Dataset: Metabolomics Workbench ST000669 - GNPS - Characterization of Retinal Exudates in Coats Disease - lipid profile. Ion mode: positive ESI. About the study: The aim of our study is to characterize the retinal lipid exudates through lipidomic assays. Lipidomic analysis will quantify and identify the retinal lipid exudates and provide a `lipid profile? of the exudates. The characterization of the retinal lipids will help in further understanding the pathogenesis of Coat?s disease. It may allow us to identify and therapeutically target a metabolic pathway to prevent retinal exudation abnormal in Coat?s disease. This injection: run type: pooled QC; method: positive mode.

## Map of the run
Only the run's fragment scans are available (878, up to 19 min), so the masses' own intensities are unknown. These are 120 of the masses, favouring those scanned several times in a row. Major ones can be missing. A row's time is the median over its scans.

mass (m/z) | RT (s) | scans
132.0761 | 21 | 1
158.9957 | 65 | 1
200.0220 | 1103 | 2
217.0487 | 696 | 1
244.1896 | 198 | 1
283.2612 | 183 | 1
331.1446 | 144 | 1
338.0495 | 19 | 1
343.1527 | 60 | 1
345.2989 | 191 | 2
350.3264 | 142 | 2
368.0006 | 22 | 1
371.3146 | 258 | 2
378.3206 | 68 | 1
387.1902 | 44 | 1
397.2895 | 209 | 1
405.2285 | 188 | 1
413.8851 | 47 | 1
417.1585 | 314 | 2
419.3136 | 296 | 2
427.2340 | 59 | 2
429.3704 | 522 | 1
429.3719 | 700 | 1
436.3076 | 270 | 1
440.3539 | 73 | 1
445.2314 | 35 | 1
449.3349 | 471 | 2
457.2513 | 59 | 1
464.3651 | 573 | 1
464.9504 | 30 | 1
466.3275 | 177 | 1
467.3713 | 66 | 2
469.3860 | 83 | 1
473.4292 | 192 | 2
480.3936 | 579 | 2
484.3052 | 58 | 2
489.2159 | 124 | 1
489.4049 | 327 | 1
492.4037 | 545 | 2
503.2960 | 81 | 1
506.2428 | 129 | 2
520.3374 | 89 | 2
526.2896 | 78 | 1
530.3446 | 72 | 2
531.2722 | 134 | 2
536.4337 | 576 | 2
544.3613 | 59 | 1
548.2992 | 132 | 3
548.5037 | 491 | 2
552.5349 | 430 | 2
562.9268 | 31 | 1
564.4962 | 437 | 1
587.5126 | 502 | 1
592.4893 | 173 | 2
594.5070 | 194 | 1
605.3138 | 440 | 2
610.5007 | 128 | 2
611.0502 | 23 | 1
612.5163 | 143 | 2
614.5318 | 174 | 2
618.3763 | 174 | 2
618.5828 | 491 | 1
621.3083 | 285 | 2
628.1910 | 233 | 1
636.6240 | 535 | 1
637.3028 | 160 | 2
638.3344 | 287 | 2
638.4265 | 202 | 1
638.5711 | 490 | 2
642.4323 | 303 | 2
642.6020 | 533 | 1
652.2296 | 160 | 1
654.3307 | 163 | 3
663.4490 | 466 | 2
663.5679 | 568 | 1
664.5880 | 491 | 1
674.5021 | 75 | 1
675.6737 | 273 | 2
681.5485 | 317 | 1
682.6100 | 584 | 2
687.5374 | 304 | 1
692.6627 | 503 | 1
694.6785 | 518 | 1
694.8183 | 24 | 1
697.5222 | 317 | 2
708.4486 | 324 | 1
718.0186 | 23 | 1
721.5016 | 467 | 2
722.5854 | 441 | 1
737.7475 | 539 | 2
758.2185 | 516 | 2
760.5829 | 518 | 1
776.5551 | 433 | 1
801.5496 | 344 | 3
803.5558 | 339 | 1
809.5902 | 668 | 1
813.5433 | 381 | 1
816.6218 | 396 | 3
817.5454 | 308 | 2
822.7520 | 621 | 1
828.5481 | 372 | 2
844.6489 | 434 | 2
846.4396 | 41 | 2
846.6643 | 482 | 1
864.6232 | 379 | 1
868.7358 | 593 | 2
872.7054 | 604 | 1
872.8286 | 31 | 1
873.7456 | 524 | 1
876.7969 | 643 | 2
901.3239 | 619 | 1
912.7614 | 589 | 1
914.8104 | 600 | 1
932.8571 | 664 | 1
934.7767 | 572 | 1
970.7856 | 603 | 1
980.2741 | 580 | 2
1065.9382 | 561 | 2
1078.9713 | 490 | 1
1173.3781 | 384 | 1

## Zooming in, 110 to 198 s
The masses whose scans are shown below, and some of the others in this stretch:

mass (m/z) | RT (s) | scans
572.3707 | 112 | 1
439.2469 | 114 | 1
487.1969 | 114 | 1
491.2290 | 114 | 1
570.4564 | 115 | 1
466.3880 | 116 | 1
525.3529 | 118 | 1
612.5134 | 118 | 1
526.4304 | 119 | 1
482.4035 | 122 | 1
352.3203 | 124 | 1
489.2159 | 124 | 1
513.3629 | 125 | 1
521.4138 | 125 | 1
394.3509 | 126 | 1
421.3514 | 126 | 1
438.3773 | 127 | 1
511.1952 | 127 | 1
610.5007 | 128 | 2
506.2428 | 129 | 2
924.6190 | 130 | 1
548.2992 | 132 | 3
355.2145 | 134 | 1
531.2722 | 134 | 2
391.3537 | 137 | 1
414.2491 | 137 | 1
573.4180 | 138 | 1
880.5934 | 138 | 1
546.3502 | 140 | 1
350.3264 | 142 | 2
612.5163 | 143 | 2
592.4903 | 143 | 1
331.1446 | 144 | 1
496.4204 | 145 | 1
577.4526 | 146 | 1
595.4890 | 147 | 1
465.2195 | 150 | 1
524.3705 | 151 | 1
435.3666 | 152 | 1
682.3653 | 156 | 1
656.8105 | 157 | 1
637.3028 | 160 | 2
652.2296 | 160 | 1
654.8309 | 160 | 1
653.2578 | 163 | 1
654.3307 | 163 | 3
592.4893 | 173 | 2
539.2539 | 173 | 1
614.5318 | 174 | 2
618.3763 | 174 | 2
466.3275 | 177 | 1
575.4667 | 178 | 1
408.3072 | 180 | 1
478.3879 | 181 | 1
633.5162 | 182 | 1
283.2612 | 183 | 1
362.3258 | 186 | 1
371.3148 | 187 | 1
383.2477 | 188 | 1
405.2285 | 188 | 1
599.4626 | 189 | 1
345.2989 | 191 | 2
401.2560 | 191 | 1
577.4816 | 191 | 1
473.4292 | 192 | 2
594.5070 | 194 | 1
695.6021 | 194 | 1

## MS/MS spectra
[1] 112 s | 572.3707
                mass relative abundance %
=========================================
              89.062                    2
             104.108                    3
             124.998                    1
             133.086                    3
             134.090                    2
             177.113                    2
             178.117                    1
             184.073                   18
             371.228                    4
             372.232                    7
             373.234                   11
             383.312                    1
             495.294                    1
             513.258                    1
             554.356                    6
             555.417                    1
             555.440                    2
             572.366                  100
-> Level 3: LPC 22:4 | C30H54NO7P | [M+H]+.
Peak formulas, by exact mass: 572.366 = precursor; 554.356 = C30H53NO6P+; 373.234 = C16H38O7P+; 372.232 = C19H35NO4P+; 184.073 = C5H15NO4P+; 104.108 = C5H14NO+

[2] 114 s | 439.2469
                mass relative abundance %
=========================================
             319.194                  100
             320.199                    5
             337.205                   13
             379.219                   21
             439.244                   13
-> Ranked ion formulas (unconfirmed): C28H31N4O+ 0.21.

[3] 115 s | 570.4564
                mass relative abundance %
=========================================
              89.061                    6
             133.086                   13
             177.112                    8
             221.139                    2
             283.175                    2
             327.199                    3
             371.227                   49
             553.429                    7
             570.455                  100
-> Ion C29H64NO9+, likely [M+NH4]+ of C29H60O9; structure open. (p = 0.96).
Possible structures for C29H60O9 [M+NH4]+ (probability): CCCCCCCCCCCC(C)OCCOCCOCCOCCOCCOCCOCCOCCO 23%; CCCCCCCCCCCCCOCCOCCOCCOCCOCCOCCOCCOCCO 6%; CCCCCCC(CCCCCC)OCCOCCOCCOCCOCCOCCOCCOCCO (in silico) 3%; something else 68%
Peak formulas, by exact mass: 570.455 = precursor; 553.429 = C29H61O9+; 371.227 = C16H35O9+; 327.199 = C14H31O8+; 283.175 = C12H27O7+; 221.139 = C10H21O5+; 177.112 = C8H17O4+; 133.086 = C6H13O3+; 89.061 = C4H9O2+

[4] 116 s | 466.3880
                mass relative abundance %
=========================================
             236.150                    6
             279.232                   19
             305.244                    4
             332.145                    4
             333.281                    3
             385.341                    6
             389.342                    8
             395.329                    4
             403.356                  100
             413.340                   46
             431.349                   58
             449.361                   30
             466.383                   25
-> The ion is C28H52NO4+. (p = 1.00).
Peak formulas, by exact mass: 466.383 = precursor; 449.361 = C28H49O4+; 431.349 = C28H47O3+; 413.340 = C28H45O2+; 403.356 = C27H47O2+; 389.342 = C26H45O2+; 279.232 = C18H31O2+

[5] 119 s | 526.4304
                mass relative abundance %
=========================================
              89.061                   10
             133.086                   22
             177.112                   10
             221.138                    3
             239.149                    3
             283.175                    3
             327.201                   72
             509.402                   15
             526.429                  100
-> Ion C27H60NO8+, likely [M+NH4]+ of C27H56O8; structure open. (p = 0.92).
Peak formulas, by exact mass: 526.429 = precursor; 509.402 = C27H57O8+; 327.201 = C14H31O8+; 283.175 = C12H27O7+

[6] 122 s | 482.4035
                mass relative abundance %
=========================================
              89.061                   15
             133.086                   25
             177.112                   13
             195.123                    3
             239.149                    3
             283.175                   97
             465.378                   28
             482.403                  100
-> Ion C25H56NO7+, likely [M+NH4]+ of C25H52O7; structure open. (p = 0.94).
Possible structures for C25H52O7 [M+NH4]+ (probability): CCCCCCCCCCCCCOCCOCCOCCOCCOCCOCCO 22%; CCCCCCCCCCCC(C)OCCOCCOCCOCCOCCOCCO (in silico) 10%; something else 68%
Peak formulas, by exact mass: 482.403 = precursor; 465.378 = C25H53O7+; 283.175 = C12H27O7+

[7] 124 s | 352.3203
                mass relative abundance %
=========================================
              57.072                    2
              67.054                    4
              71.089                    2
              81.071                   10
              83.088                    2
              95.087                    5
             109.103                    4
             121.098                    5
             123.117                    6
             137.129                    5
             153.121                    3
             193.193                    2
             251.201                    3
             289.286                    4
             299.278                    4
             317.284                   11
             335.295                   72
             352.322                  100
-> Neutral losses: NH3 to 335.295, H2O + NH3 to 317.284. Ranked ion formulas (unconfirmed): C22H42NO2+ 0.94. Top candidate: [M+H]+ of C22H41NO2. If C22H42NO2+: assigned product ions: 335.295 C22H39O2+, 317.284 C22H37O+, 251.201 C16H27O2+, 123.117 C9H15+, 81.071 C6H9+, 67.054 C5H7+.

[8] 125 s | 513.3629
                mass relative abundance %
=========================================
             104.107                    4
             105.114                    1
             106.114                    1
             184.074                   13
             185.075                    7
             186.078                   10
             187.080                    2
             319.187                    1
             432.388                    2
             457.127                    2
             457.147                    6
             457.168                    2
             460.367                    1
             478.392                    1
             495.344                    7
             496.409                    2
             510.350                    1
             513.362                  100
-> Small ions: 105.114 C3H13N4+, 104.107 C5H14NO+.

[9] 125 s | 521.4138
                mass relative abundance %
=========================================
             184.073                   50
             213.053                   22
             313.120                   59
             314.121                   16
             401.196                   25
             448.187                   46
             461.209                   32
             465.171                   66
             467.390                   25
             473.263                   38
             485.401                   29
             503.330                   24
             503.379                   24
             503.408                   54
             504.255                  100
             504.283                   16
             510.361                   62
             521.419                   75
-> Neutral losses: H2O to 503.408.

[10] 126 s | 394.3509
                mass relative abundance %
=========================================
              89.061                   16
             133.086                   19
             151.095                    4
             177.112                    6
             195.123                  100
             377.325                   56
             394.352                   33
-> Ion C21H48NO5+, likely [M+NH4]+ of C21H44O5; structure open. (p = 0.95).
Possible structures for C21H44O5 [M+NH4]+ (probability): 2-[2-[2-(2-tridecoxyethoxy)ethoxy]ethoxy]ethanol, CCCCCCCCCCCCCOCCOCCOCCOCCO 26%; 2-[2-[2-[2-(11-methyldodecoxy)ethoxy]ethoxy]ethoxy]ethanol, CC(C)CCCCCCCCCCOCCOCCOCCOCCO 3%; something else 71%
Peak formulas, by exact mass: 394.352 = precursor; 377.325 = C21H45O5+; 195.123 = C8H19O5+

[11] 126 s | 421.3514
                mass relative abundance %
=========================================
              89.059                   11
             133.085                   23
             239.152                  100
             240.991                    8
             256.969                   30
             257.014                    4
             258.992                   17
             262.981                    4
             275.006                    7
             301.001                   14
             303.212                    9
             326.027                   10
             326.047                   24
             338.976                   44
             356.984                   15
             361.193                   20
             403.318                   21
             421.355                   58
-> The ion is C23H49O6+. Another ion of the same compound would help confirm this. Some main peaks are unassigned, so the spectrum may be mixed.

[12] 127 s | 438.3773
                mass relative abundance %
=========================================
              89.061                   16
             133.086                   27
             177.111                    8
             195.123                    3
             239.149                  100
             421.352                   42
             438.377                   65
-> Ion C23H52NO6+, likely [M+NH4]+ of C23H48O6; structure open. (p = 0.98). Likely class: Organooxygen compounds.
Possible structures for C23H48O6 [M+NH4]+ (probability): 2-[2-[2-[2-(2-tridecoxyethoxy)ethoxy]ethoxy]ethoxy]ethanol, CCCCCCCCCCCCCOCCOCCOCCOCCOCCO 20%; CCCCCCCCCCCC(C)OCCOCCOCCOCCOCCO (in silico) 8%; CC(C)CC(C)CCCC(C)CCOCCOCCOCCOCCOCCO 3%; something else 69%
Peak formulas, by exact mass: 438.377 = precursor; 421.352 = C23H49O6+; 239.149 = C10H23O6+

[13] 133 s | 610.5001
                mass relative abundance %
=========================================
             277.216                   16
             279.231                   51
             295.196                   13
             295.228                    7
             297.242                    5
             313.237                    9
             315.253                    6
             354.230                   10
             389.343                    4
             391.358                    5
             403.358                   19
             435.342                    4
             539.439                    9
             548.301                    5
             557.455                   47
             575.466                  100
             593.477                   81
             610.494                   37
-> Ion C36H68NO6+, likely [M+NH4]+ of C36H64O6; structure open. (p = 0.98).
Peak formulas, by exact mass: 593.477 = C36H65O6+; 575.466 = C36H63O5+; 557.455 = C36H61O4+; 403.358 = C27H47O2+; 391.358 = C26H47O2+; 389.343 = C26H45O2+; 354.230 = C19H32NO5+; 315.253 = C18H35O4+; 313.237 = C18H33O4+; 297.242 = C18H33O3+; 295.228 = C18H31O3+; 279.231 = C18H31O2+; 277.216 = C18H29O2+

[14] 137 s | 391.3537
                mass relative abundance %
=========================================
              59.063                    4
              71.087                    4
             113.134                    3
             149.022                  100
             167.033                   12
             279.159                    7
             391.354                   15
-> Ion formula probably C21H47N2O4+. Another ion of the same compound would help confirm this.

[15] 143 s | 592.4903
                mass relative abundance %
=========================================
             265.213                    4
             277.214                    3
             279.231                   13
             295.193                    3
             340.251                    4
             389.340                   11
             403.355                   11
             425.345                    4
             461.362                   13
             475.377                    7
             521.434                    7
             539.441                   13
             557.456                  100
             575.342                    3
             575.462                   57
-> Ion C36H66NO5+, likely [M+NH4]+ of C36H62O5; structure open. (p = 0.91).
Peak formulas, by exact mass: 557.456 = C36H61O4+; 521.434 = C36H57O2+; 475.377 = C30H51O4+; 461.362 = C29H49O4+; 403.355 = C27H47O2+; 389.340 = C26H45O2+; 279.231 = C18H31O2+

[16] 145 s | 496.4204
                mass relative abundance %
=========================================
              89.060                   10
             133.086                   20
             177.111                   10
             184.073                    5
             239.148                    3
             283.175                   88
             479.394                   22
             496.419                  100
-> Ion C26H58NO7+, likely [M+NH4]+ of C26H54O7; structure open. (p = 0.99).
Peak formulas, by exact mass: 496.419 = precursor; 479.394 = C26H55O7+; 283.175 = C12H27O7+

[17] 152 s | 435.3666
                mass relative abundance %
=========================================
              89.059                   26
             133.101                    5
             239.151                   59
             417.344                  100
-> Ion C24H51O6+, likely [M+H]+ of C24H50O6; structure open.

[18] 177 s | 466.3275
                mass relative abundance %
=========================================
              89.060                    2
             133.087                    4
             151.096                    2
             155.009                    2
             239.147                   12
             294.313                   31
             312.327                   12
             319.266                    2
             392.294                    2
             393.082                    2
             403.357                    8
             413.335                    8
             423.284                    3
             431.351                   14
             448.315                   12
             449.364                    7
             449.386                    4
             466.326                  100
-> Ion C23H49NO6P+, likely [M+H]+ of C23H48NO6P; structure open. (p = 0.86). Likely class: Glycerophospholipids.
Possible structures for C23H48NO6P [M+H]+ (probability): CCCCCCCCC=CCCCCCCCCNCCOP(=O)(O)OCC(O)CO (in silico) 11%; CCCCCCCCC=CCCCCCCCCC(CN)OP(=O)(O)OCC(O)CO 6%; something else 83%
Peak formulas, by exact mass: 466.326 = precursor; 448.315 = C23H47NO5P+; 423.284 = C21H44O6P+; 392.294 = C20H43NO4P+; 312.327 = C20H42NO+; 294.313 = C20H40N+; 155.009 = C3H8O5P+

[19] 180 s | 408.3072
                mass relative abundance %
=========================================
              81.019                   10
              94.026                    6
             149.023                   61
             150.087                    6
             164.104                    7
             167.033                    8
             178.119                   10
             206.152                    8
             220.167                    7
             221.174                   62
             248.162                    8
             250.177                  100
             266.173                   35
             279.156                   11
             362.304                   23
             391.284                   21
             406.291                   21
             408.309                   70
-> Ion formula probably C24H42NO4+. A better scan would help confirm this. (p = 0.87).
Peak formulas, by exact mass: 408.309 = precursor; 391.284 = C24H39O4+; 362.304 = C23H40NO2+; 266.173 = C15H24NO3+; 221.174 = C11H25O4+; 206.152 = C13H20NO+; 167.033 = C8H7O4+; 149.023 = C8H5O3+

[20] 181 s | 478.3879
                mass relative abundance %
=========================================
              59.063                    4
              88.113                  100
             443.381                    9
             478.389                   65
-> Ion formula probably C29H52NO4+. (p = 0.76).
Peak formulas, by exact mass: 478.389 = precursor; 88.113 = C5H14N+

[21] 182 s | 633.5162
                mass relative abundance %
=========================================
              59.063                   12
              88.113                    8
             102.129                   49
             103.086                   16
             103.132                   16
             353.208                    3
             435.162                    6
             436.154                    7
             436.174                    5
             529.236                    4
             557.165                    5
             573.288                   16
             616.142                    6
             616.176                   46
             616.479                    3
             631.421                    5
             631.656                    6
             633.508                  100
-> The ion is C38H69N2O5+. Another ion of the same compound would help confirm this.

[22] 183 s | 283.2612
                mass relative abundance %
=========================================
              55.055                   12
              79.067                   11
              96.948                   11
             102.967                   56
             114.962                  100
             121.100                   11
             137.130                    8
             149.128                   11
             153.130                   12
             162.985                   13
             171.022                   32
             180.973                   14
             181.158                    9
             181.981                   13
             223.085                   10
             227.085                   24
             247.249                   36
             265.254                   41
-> Small ions: 55.055 C4H7+.

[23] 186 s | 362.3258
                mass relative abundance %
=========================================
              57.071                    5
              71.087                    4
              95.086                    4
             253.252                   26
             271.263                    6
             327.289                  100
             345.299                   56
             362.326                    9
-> Probably MG 17:0, C20H40O4, as [M+NH4]+. (p = 0.83).
Peak formulas, by exact mass: 362.326 = precursor; 345.299 = C20H41O4+; 327.289 = C20H39O3+; 271.263 = C17H35O2+; 253.252 = C17H33O+

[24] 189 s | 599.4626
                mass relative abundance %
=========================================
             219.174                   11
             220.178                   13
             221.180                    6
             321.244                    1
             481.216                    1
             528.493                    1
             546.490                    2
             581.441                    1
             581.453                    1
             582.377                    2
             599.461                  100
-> Ion formula probably C36H64NaO5+. Another ion of the same compound would help confirm this.

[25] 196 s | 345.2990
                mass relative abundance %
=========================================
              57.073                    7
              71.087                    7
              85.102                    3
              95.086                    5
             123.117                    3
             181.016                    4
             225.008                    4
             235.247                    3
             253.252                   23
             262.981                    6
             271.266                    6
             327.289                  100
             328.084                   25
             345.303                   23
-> Appears at about the same time as scan 23, and the two masses fit one molecule, C20H40O4, as [M+NH4]+ there and [M+H]+ here. A weak lead: MG 17:0, C20H40O4, [M+H]+. A better scan would help confirm this. (p = 0.59).
Peak formulas, by exact mass: 345.303 = precursor; 327.289 = C20H39O3+; 253.252 = C17H33O+; 95.086 = C7H11+

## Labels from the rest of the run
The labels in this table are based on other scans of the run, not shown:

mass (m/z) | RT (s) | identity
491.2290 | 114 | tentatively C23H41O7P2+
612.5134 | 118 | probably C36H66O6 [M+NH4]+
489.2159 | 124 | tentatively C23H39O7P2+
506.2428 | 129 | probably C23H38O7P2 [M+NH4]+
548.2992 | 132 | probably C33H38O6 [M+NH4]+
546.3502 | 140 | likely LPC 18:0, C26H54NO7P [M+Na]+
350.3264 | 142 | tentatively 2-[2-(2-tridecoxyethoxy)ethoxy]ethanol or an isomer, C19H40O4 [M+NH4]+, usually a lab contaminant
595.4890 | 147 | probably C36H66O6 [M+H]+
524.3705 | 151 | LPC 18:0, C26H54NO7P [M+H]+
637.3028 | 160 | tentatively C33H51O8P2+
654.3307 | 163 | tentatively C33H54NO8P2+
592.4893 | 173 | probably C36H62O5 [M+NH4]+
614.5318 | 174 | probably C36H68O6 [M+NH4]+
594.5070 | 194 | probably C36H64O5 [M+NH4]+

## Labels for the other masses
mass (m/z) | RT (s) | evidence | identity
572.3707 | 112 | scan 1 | LPC 22:4, C30H54NO7P [M+H]+
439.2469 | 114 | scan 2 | no label
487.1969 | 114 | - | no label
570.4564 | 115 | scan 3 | probably C29H60O9 [M+NH4]+, in a PEG-type series, so probably a contaminant
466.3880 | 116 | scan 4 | C28H52NO4+
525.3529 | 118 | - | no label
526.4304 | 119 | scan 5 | probably C27H56O8 [M+NH4]+, in a PEG-type series, so probably a contaminant
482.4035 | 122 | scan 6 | probably C25H52O7 [M+NH4]+, in a PEG-type series, so probably a contaminant
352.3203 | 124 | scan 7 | no label
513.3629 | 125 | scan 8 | no label
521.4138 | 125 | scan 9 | no label
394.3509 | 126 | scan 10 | probably C21H44O5 [M+NH4]+, in a PEG-type series, so probably a contaminant
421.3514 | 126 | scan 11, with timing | probably [M+H]+ of the molecule that gives 438.3773 (C23H48O6), in a PEG-type series, so probably a contaminant
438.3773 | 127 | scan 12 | probably C23H48O6 [M+NH4]+, in a PEG-type series, so probably a contaminant
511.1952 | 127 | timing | probably [M+Na]+ of the molecule that gives 506.2428 (C23H38O7P2)
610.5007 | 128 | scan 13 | probably C36H64O6 [M+NH4]+
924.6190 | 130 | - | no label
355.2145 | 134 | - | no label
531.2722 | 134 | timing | probably [M+H]+ of the molecule that gives 548.2992 (C33H38O6)
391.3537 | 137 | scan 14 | tentatively C21H47N2O4+
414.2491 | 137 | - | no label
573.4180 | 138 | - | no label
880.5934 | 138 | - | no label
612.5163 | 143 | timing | probably [M+NH4]+ of the molecule that gives 595.4890 (C36H66O6)
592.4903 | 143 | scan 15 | probably C36H62O5 [M+NH4]+
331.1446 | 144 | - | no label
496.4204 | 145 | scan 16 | probably C26H54O7 [M+NH4]+, in a PEG-type series, so probably a contaminant
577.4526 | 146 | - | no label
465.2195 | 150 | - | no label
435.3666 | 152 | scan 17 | probably C24H50O6 [M+H]+
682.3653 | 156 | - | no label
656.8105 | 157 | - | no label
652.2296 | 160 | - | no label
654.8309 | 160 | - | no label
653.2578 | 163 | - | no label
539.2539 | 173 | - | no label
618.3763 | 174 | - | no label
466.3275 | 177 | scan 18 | probably C23H48NO6P [M+H]+
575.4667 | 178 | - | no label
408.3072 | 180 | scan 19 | tentatively C24H42NO4+
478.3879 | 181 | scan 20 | tentatively C29H52NO4+
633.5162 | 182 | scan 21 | probably C38H69N2O5+
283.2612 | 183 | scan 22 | no label
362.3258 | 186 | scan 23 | likely MG 17:0, C20H40O4 [M+NH4]+
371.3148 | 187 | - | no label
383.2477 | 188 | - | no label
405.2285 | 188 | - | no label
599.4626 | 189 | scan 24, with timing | probably [M+Na]+ of the molecule that gives 594.5070 (C36H64O5)
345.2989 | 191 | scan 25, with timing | probably [M+H]+ of the molecule that gives 362.3258 (likely MG 17:0)
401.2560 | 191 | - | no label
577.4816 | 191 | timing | probably [M+H]+ of the molecule that gives 594.5070 (C36H64O5)
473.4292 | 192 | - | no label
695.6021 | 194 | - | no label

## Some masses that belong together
- At 127 s, 2 masses probably come from one molecule, C23H48O6, in a PEG-type series, so probably a contaminant: 438.3773 [M+NH4]+ and 421.3514 [M+H]+.
- At 129 s, 2 masses probably come from one molecule, C23H38O7P2: 506.2428 [M+NH4]+ and 511.1952 [M+Na]+.
- At 132 s, 2 masses probably come from one molecule, C33H38O6: 548.2992 [M+NH4]+ and 531.2722 [M+H]+.
- At 147 s, 2 masses probably come from one molecule, C36H66O6: 595.4890 [M+H]+ and 612.5163 [M+NH4]+.
- At 186 s, 2 masses probably come from one molecule, likely MG 17:0 (C20H40O4): 362.3258 [M+NH4]+ and 345.2989 [M+H]+.
- At 194 s, 3 masses probably come from one molecule, C36H64O5: 594.5070 [M+NH4]+, 577.4816 [M+H]+ and 599.4626 [M+Na]+.